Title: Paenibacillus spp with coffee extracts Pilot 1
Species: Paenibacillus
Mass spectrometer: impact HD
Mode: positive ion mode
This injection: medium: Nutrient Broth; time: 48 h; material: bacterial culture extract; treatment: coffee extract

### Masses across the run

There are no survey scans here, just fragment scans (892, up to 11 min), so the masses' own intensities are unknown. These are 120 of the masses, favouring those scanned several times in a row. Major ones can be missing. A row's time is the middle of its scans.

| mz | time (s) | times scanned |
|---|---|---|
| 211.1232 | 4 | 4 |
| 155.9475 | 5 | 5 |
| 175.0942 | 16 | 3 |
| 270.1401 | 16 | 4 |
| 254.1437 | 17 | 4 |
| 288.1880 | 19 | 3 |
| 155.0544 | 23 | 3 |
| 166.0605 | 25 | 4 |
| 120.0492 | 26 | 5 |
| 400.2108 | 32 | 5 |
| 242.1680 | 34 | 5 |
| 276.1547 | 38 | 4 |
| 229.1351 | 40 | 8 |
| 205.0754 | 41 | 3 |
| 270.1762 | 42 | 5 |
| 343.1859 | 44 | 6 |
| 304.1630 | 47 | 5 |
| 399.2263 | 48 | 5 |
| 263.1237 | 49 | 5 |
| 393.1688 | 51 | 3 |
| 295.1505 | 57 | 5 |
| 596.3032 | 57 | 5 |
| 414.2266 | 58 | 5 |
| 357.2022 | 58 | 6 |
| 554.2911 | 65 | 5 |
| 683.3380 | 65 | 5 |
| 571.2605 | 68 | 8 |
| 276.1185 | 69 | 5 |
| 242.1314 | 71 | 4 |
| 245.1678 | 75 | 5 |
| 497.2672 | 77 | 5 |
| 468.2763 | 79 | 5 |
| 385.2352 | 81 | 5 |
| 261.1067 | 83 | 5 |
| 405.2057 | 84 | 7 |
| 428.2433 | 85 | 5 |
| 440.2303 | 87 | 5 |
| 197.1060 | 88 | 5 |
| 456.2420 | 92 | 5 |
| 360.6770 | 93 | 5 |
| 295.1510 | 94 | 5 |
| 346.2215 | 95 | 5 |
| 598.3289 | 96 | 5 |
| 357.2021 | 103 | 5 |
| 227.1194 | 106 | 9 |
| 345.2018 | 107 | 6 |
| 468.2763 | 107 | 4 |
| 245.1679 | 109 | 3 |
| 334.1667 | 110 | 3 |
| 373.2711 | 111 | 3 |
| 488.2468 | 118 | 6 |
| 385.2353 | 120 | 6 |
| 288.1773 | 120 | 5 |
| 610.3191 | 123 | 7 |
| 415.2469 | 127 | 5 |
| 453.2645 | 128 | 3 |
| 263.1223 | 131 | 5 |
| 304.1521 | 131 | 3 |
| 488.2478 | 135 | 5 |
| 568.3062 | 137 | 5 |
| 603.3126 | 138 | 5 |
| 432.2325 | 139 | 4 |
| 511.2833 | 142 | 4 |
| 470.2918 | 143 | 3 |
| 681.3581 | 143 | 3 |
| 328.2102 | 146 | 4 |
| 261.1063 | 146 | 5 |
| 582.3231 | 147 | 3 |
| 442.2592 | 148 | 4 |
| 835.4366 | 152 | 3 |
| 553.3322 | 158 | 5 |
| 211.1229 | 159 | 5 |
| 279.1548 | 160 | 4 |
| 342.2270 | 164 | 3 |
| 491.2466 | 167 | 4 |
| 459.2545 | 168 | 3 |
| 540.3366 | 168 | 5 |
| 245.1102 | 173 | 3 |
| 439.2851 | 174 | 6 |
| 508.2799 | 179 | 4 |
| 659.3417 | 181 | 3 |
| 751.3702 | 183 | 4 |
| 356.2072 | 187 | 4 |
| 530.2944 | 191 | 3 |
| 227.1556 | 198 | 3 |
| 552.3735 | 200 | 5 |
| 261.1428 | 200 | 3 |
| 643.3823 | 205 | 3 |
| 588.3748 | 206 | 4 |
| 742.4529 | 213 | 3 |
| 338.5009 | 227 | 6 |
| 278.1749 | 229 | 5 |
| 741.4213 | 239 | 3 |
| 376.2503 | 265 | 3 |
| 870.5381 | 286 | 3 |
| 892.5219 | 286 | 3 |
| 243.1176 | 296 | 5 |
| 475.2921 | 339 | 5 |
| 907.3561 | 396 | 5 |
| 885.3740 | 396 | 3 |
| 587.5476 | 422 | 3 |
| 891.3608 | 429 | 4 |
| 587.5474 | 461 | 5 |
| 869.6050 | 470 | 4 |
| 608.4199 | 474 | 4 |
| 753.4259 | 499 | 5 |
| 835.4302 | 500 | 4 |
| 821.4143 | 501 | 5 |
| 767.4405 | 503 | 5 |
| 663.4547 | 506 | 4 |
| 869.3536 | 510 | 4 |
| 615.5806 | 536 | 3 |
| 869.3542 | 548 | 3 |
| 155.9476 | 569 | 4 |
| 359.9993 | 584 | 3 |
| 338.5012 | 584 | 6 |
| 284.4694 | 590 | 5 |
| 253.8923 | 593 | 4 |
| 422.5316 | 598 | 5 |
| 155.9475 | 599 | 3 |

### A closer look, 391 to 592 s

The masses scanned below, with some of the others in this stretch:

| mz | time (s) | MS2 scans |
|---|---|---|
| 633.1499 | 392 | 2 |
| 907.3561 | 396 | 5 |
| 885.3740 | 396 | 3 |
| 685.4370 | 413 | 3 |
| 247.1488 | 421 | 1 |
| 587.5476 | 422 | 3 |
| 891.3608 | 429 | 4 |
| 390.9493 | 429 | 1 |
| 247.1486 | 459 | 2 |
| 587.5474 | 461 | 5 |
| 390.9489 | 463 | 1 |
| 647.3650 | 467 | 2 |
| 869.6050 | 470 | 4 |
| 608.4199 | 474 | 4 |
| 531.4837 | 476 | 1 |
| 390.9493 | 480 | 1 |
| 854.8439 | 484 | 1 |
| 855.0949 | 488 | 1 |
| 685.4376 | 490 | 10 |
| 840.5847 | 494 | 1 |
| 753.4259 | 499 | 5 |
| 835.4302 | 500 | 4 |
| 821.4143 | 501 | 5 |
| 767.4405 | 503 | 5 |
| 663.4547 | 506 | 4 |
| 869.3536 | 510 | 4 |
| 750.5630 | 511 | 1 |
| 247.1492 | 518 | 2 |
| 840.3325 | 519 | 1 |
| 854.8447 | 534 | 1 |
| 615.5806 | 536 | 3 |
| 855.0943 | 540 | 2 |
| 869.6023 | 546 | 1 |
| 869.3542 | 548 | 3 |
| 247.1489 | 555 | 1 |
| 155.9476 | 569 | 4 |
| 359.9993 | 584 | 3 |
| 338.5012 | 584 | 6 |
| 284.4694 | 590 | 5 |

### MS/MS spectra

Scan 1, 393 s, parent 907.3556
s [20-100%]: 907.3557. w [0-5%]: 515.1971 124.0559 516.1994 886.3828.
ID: Ion formula probably C42H60NaO20+. A better scan would help confirm this. Confidence 0.70.

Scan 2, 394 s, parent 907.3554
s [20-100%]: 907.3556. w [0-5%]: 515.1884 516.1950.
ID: Ion formula probably C42H60NaO20+. A better scan would help confirm this. Confidence 0.70.
Peaks: 515.1884 C25H32NaO10+; 516.1950 C25H33NaO10+•; 907.3556 precursor

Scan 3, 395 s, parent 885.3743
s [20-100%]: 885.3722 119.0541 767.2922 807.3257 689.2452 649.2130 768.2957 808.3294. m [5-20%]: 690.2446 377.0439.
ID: Ion formula probably C42H61O20+. Another ion of the same compound would help confirm this. Confidence 0.69.
Peaks: 649.2130 C31H37O15+; 767.2922 C40H47O15+; 807.3257 C36H55O20+ (C6H6 lost); 885.3722 precursor

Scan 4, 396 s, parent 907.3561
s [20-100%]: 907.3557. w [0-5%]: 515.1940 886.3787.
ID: Ion formula probably C42H60NaO20+. A better scan would help confirm this. Confidence 0.70.
Peaks: 515.1940 C18H36NaO15+; 907.3557 precursor

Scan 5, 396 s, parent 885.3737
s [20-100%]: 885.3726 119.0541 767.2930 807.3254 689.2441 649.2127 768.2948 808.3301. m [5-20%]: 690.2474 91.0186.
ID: Ion formula probably C42H61O20+. Another ion of the same compound would help confirm this. Confidence 0.69.
Peaks: 649.2127 C31H37O15+; 768.2948 C40H48O15+•; 807.3254 C36H55O20+ (C6H6 lost); 885.3726 precursor

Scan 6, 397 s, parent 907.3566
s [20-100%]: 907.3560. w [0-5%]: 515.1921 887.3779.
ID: Ion formula probably C42H60NaO20+. A better scan would help confirm this. Confidence 0.70.

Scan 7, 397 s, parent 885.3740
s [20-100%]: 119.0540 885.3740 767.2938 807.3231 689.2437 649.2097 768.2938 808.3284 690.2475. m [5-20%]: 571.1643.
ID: Ion formula probably C42H61O20+. Another ion of the same compound would help confirm this.

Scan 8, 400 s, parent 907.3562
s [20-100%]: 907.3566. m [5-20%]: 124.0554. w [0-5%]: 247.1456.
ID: Ion formula probably C42H60NaO20+. A better scan would help confirm this.

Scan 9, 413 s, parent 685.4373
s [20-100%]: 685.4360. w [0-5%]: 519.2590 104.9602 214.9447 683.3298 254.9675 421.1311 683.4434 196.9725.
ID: Ion formula probably C42H63NaO4P+. Another ion of the same compound would help confirm this.

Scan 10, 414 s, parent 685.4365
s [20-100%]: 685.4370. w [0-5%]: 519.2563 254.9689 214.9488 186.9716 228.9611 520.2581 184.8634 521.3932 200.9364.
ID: Ion formula probably C42H63NaO4P+. Another ion of the same compound would help confirm this.

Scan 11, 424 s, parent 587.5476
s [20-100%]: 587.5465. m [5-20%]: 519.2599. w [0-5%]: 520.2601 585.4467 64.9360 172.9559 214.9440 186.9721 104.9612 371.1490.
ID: Reads as inorganic or metal-containing ion. A better scan would help confirm this. Confidence 0.78.

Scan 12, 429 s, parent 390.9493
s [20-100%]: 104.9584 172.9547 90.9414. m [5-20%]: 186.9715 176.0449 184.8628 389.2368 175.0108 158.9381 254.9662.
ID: Reads as inorganic or metal-containing ion. Confidence 0.80.

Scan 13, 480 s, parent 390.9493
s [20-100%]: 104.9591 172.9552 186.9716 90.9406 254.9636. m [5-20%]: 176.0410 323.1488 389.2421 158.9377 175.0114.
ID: Reads as inorganic or metal-containing ion. Confidence 0.80.

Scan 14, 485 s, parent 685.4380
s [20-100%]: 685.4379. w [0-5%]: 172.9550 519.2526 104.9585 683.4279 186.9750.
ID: Ion formula probably C42H63NaO4P+. Another ion of the same compound would help confirm this.

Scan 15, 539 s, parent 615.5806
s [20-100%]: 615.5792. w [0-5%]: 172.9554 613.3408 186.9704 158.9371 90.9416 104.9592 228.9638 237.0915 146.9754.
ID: Reads as inorganic or metal-containing ion. Confidence 0.65.

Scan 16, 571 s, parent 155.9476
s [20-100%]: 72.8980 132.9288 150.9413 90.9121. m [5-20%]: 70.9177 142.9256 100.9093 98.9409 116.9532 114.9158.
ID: Reads as inorganic or metal-containing ion. Confidence 0.80.

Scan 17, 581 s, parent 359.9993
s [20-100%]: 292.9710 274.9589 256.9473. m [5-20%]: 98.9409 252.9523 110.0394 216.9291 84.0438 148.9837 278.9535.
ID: Reads as inorganic or metal-containing ion. Confidence 0.80.

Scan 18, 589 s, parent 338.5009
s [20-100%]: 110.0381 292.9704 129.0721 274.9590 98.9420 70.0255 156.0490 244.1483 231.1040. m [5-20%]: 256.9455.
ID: Formula: undetermined. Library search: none.

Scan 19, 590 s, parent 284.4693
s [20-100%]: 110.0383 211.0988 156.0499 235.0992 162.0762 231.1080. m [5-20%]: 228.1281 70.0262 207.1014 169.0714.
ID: Formula: undetermined. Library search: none.

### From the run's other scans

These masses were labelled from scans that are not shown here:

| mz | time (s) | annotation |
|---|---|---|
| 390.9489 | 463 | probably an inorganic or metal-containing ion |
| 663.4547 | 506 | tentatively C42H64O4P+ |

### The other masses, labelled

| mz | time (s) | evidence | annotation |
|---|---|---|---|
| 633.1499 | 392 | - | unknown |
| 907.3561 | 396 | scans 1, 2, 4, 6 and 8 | tentatively C42H60NaO20+ |
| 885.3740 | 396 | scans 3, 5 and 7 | tentatively C42H61O20+ |
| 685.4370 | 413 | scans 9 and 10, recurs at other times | tentatively C42H63NaO4P+ (perhaps background, or a peak's tail) |
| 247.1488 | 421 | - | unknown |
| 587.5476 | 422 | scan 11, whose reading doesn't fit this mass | unknown |
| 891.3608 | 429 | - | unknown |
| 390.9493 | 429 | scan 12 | probably an inorganic or metal-containing ion |
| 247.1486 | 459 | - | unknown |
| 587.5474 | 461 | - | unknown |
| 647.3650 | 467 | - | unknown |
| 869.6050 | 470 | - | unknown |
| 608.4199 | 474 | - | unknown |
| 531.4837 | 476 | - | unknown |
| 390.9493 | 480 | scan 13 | probably an inorganic or metal-containing ion |
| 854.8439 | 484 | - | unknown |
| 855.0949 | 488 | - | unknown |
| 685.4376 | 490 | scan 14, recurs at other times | tentatively C42H63NaO4P+ (perhaps background, or a peak's tail) |
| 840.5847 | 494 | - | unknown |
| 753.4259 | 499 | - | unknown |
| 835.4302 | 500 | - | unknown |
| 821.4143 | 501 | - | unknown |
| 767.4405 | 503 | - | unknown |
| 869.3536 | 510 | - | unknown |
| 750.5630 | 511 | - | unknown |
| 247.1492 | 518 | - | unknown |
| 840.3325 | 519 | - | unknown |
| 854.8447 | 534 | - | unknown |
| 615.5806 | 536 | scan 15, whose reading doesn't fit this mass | unknown |
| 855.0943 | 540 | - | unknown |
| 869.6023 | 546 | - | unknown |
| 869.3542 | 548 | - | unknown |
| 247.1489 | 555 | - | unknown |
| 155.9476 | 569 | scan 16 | probably an inorganic or metal-containing ion |
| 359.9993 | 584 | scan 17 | probably an inorganic or metal-containing ion |
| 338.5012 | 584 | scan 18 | unknown |
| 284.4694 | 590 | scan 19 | unknown |